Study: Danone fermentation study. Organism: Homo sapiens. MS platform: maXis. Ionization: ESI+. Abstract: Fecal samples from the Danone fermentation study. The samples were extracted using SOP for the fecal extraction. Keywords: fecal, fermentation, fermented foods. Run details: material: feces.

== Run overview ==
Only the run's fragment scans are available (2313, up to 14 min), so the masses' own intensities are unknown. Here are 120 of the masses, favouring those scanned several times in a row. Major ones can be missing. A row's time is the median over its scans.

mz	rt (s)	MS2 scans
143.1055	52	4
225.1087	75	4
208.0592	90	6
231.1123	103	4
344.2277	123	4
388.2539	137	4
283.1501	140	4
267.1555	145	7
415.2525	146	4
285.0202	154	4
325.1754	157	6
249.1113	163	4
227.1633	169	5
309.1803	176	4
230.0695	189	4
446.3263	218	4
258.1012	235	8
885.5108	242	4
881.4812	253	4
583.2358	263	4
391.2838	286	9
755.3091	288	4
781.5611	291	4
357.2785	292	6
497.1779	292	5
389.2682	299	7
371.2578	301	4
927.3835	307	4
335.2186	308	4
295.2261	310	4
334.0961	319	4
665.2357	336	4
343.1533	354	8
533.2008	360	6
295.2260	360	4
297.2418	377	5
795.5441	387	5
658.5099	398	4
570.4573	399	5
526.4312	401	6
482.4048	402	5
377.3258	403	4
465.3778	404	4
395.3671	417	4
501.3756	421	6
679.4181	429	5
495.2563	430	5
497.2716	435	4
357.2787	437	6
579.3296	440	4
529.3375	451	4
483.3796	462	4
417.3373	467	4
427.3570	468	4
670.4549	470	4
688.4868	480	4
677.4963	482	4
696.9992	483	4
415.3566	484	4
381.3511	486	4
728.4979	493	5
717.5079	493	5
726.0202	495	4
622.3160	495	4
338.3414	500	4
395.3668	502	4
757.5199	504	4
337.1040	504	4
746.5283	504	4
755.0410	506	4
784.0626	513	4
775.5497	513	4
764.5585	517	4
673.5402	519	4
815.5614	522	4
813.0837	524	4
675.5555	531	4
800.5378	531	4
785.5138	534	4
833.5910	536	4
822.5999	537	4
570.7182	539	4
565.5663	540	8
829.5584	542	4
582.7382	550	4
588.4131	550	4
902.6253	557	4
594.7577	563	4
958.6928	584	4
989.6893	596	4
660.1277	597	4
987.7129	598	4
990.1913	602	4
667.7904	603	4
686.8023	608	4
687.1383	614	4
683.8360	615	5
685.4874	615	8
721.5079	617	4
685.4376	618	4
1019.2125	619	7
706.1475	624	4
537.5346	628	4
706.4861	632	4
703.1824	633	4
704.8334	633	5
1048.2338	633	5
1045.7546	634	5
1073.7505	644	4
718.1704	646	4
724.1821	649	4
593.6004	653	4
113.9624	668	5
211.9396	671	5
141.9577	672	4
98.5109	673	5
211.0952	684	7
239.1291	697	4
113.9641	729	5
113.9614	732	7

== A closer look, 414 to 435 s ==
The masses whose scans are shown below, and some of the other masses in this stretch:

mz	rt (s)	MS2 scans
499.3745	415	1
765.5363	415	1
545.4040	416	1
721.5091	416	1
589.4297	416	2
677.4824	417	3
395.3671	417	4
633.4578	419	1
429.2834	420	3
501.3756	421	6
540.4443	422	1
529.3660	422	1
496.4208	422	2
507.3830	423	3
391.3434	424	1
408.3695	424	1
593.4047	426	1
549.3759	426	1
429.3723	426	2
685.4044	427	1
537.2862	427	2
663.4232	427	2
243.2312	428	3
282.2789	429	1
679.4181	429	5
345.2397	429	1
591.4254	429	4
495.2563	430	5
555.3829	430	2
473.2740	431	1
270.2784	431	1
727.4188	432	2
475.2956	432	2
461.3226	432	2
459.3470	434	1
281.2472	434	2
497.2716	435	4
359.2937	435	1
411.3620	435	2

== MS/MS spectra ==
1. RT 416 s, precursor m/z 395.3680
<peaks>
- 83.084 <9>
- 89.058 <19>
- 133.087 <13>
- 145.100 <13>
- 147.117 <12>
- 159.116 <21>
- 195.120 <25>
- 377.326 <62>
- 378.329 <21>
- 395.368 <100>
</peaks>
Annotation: By mass alone: 159.116 C12H15+, 145.100 C11H13+.

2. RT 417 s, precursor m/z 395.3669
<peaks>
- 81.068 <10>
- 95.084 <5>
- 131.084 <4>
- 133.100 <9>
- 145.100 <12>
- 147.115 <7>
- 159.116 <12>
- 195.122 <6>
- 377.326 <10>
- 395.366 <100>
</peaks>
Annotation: Tentative composition C29H47+. This scan alone may not settle the call. Estimated probability 0.81.
Peak assignments: m/z 395.366 C29H47+ precursor; m/z 159.116 C12H15+; m/z 147.115 C11H15+; m/z 145.100 C11H13+; m/z 133.100 C10H13+; m/z 131.084 C10H11+
Possible structures (probability): Ikshusterol, CCC(CCC(C)C1CCC2C3C(O)C=C4CC(O)CCC4(C)C3CCC12C)C(C)C as [M+H-2H2O]+ (0.11); CCC(CCC(C)C1CCC2C3C=CC4=CC=CCC4(C)C3CCC12C)C(C)C as [M+H]+ (0.08); CC=C(CCC(C)C1CCC2C3CC=C4C=CCCC4(C)C3CCC12C)C(C)C as [M+H]+ (0.05); something else (0.76)

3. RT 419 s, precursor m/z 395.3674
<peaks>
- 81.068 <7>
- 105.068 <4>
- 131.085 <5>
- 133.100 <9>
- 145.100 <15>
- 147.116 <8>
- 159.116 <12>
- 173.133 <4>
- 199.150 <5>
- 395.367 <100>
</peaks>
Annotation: Ranked ion formulas (unconfirmed): C29H47+, score 0.52. Under C29H47+: fragments: 159.116 C12H15+, 147.116 C11H15+, 145.100 C11H13+, 133.100 C10H13+, 131.085 C10H11+, 81.068 C6H9+.

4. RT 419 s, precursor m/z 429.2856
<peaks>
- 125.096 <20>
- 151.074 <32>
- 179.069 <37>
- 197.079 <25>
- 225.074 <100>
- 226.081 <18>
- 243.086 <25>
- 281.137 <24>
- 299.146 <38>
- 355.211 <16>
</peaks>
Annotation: Likely formula C23H40O7 ([M+H]+, ion C23H41O7+). Estimated probability 0.85.
Peak assignments: m/z 299.146 C15H23O6+ loss of C8H18O; m/z 226.081 C11H14O5+•; m/z 225.074 C11H13O5+; m/z 197.079 C10H13O4+; m/z 179.069 C10H11O3+; m/z 151.074 C9H11O2+; m/z 125.096 C8H13O+

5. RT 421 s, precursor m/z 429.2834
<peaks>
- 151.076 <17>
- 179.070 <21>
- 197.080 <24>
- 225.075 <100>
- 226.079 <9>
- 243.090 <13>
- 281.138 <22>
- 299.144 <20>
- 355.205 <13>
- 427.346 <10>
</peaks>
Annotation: Ion formula C23H41O7+; adduct and structure open. This scan alone may not settle the call.

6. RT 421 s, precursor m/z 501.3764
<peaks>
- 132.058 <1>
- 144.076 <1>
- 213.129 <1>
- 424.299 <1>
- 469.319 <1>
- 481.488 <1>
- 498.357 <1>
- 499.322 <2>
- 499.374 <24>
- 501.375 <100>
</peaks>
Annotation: Tentative composition C26H54NaO7+. This ion alone may not settle the call.

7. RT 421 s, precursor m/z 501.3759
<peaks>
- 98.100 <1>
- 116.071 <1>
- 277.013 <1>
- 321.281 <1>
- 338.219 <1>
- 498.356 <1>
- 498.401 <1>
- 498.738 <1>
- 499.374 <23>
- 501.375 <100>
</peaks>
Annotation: Tentative composition C26H54NaO7+. This ion alone may not settle the call.

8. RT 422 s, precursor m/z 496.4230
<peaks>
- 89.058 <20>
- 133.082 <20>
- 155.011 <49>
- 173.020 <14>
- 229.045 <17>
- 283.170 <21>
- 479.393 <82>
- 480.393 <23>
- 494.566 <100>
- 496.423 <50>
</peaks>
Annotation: Losses from the precursor: NH3 to 479.393. By mass alone: 89.058 C4H9O2+. Often a marker: 89.058 (polyethylene glycol unit); isomers are possible.

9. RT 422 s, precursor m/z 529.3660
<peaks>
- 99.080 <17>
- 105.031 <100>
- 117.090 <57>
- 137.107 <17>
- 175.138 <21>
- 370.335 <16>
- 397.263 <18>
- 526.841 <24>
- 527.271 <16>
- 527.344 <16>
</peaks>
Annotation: By mass alone: 137.107 C8H13N2+, 99.080 C6H11O+.

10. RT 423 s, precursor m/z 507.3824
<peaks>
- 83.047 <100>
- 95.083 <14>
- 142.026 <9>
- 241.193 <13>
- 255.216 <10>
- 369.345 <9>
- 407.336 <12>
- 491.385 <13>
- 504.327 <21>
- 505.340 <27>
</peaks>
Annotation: No annotation.

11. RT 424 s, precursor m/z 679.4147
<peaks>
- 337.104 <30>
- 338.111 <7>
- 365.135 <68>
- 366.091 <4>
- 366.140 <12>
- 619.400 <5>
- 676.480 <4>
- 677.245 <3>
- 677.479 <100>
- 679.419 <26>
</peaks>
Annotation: Tentative composition C39H60NaO8+. This scan alone may not settle the call.

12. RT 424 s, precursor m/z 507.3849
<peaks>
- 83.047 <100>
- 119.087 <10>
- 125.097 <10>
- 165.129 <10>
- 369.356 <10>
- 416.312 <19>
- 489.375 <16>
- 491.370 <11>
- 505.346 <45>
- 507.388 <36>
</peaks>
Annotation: No confident match or formula.

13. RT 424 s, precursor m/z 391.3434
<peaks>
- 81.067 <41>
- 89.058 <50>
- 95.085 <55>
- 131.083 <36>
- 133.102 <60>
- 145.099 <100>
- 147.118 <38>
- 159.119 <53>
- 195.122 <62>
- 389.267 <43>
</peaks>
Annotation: By mass alone: 145.099 C11H13+, 95.085 C7H11+.

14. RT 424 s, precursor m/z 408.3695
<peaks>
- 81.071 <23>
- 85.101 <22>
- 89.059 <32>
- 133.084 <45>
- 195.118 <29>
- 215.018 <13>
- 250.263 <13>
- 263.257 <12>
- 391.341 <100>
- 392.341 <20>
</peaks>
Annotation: Tentative composition C22H50NO5+. This scan alone may not settle the call.

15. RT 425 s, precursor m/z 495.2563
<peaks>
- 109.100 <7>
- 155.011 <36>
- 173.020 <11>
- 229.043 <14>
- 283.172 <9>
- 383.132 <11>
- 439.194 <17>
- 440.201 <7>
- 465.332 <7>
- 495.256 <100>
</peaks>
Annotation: By mass alone: 109.100 C8H13+.

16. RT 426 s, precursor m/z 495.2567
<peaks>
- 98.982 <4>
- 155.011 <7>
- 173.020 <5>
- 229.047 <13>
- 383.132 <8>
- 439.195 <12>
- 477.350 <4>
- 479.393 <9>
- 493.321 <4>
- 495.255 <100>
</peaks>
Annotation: Unassigned.

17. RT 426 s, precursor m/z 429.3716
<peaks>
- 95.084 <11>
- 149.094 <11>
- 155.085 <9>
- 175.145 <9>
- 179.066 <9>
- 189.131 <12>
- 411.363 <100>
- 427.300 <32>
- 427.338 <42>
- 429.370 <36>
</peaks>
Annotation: Tentative composition C29H49O2+.

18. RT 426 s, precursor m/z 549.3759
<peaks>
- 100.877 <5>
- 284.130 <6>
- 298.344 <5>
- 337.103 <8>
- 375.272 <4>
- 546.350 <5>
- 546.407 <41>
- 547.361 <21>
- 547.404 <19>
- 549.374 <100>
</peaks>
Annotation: Tentative composition C32H53O7+. This scan alone may not settle the call.

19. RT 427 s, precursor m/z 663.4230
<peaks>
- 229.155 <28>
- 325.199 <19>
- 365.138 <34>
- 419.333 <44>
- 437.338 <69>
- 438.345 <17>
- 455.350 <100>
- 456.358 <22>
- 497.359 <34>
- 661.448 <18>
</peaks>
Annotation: Tentative composition C41H59O7+. Estimated probability 0.61.
Peak assignments: m/z 497.359 C32H49O4+ loss of C9H10O3; m/z 456.358 C30H48O3+•; m/z 455.350 C30H47O3+; m/z 438.345 C30H46O2+•; m/z 437.338 C30H45O2+; m/z 419.333 C23H47O6+; m/z 325.199 C18H29O5+
Possible structures for C41H58O7 [M+H]+ (probability): COc1ccc(C=CC(=O)OC2CC3(C(=O)O)CCC4(C)C(=CCC5C6(C)CCC(O)C(C)(C)C6CCC54C)C3CC2(C)C)cc1OC (0.07); CC1(C)CCC2(C(=O)OCc3ccccc3)CCC3(C)C(=CCC4C5(C)CC(OC(=O)CCC(=O)O)C(O)C(C)(C)C5CCC43C)C2C1 (0.03); something else (0.90)

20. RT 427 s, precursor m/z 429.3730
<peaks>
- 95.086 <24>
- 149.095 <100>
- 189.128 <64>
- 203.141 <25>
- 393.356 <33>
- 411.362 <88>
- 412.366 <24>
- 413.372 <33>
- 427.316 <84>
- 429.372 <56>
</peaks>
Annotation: Ion formula C29H49O2+; adduct and structure open. This scan alone may not settle the call.

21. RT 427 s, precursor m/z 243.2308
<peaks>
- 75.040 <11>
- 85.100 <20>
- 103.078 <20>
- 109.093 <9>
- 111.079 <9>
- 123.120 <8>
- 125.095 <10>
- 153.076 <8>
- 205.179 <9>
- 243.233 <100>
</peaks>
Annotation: Likely formula C15H30O2 ([M+H]+, ion C15H31O2+).

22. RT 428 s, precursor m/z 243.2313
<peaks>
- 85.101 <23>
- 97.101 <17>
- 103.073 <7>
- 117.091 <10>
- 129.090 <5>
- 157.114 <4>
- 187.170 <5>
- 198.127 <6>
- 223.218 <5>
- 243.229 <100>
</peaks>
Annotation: A weak lead: FA 15:0, C15H30O2, [M+H]+.

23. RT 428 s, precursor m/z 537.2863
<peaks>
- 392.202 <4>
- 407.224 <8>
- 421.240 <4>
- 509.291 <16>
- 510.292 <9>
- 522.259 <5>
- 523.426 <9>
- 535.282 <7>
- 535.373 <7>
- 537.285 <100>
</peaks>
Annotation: Tentative composition C33H37N4O3+. This scan alone may not settle the call.

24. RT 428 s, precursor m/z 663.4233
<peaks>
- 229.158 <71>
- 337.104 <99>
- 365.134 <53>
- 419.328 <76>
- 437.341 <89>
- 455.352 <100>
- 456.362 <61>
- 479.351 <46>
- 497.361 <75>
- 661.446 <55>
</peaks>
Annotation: No confident match or formula.

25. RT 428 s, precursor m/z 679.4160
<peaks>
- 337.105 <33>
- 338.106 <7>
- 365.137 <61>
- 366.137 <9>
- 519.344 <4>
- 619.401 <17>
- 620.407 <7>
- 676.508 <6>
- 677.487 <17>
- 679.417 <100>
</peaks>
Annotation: Ranked ion formulas (unconfirmed): C36H59N2O10+, score 0.08.

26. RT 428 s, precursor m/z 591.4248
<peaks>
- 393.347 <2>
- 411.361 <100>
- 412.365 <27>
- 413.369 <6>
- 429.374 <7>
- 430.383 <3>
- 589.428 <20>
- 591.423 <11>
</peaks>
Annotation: Tentative composition C35H59O7+. This scan alone may not settle the call.

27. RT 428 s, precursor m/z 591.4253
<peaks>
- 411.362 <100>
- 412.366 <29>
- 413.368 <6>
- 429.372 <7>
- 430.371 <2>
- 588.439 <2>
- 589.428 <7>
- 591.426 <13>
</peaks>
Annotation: Tentative composition C35H59O7+. This scan alone may not settle the call.

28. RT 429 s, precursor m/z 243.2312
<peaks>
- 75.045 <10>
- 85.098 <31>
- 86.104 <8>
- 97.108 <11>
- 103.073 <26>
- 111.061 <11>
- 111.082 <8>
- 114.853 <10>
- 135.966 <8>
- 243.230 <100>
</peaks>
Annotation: Likely formula C15H30O2 ([M+H]+, ion C15H31O2+).

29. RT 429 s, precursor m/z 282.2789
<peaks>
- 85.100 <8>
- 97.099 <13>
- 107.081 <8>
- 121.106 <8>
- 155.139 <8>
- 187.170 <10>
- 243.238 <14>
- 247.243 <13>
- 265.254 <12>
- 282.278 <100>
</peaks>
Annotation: Tentative composition C18H36NO+.

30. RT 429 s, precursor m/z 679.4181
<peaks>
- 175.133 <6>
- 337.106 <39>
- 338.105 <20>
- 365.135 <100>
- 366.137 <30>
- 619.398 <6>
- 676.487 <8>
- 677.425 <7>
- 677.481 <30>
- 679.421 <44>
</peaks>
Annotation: Tentative composition C39H60NaO8+. This scan alone may not settle the call. Estimated probability 0.81.
Peak assignments: m/z 679.421 C39H60NaO8+ precursor; m/z 365.135 C22H21O5+; m/z 337.106 C20H17O5+

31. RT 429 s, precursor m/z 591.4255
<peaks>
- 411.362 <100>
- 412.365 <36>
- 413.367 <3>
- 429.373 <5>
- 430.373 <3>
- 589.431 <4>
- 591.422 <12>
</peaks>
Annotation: Tentative composition C35H59O7+. This scan alone may not settle the call.

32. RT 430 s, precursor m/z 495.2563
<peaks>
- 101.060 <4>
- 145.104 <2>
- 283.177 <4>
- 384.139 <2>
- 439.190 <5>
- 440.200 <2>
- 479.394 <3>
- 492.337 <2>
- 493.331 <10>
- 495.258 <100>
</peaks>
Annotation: Losses from the precursor: C4H8 to 439.190.

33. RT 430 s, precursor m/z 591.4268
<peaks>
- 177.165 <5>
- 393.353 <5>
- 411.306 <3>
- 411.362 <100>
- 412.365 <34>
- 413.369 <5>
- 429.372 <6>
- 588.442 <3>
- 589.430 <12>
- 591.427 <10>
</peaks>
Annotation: Tentative composition C35H59O7+. This scan alone may not settle the call.

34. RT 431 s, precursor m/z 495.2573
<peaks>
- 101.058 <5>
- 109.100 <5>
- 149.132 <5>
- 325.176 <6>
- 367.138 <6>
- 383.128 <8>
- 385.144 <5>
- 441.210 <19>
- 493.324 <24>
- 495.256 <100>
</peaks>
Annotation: By mass alone: 149.132 C11H17+, 109.100 C8H13+.

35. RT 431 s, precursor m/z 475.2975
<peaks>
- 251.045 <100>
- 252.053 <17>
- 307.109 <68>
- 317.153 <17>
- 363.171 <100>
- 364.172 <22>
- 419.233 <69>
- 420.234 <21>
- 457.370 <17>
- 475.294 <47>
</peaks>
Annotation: Tentative composition C28H44O4P+. This scan alone may not settle the call. Estimated probability 0.89.
Peak assignments: m/z 475.294 C28H44O4P+ precursor; m/z 419.233 C24H36O4P+ loss of C4H8; m/z 363.171 C20H28O4P+ loss of C8H16; m/z 252.053 C12H13O4P+•; m/z 251.045 C12H12O4P+
Possible structures for C28H43O4P [M+H]+ (probability): CC(C)(C)CC(C)(C)c1ccc(OP(=O)(O)Oc2ccc(C(C)(C)CC(C)(C)C)cc2)cc1 (0.15); bis(2,4-ditert-butylphenyl) hydrogen phosphate, CC(C)(C)c1ccc(OP(=O)(O)Oc2ccc(C(C)(C)C)cc2C(C)(C)C)c(C(C)(C)C)c1 (0.06); something else (0.79)

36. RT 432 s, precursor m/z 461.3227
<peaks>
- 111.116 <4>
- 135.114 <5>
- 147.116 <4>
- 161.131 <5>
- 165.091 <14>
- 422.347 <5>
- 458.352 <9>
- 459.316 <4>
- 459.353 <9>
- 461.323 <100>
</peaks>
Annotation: Tentative composition C28H45O5+. This scan alone may not settle the call.

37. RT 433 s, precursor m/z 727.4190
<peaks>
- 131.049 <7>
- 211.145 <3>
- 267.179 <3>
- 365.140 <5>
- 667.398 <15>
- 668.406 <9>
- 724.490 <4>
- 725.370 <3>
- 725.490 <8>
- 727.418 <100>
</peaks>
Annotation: No confident match or formula.

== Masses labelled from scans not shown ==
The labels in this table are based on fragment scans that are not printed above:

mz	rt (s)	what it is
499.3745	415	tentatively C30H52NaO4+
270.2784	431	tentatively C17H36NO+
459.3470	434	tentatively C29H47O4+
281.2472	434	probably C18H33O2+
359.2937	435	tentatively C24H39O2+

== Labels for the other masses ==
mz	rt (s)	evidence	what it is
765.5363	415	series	probably a PEG-type polymer or detergent, in a series with steps of C2H4O
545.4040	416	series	probably a PEG-type polymer or detergent, in a series with steps of C2H4O
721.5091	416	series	probably a PEG-type polymer or detergent, in a series with steps of C2H4O
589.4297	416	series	probably a PEG-type polymer or detergent, in a series with steps of C2H4O
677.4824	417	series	probably a PEG-type polymer or detergent, in a series with steps of C2H4O
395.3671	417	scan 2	tentatively C29H47+
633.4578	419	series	probably a PEG-type polymer or detergent, in a series with steps of C2H4O
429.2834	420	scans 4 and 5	probably C23H40O7 [M+H]+
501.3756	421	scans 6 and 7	tentatively C26H54NaO7+
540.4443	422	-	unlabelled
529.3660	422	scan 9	unlabelled
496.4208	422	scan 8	unlabelled
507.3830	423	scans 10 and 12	unlabelled
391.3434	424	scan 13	unlabelled
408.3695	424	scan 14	tentatively C22H50NO5+
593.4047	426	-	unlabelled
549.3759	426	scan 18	tentatively C32H53O7+
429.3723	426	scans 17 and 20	tentatively C29H49O2+
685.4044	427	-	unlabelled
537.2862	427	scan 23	tentatively C33H37N4O3+
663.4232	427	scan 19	tentatively C41H59O7+
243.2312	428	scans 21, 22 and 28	tentatively FA 15:0, C15H30O2 [M+H]+
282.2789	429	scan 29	tentatively C18H36NO+
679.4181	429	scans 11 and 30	tentatively C39H60NaO8+
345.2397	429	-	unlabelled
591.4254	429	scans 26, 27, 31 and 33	tentatively C35H59O7+
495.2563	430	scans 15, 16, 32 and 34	unlabelled
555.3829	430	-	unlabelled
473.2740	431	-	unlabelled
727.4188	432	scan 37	unlabelled
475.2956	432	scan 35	tentatively C28H44O4P+
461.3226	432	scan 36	tentatively C28H45O5+
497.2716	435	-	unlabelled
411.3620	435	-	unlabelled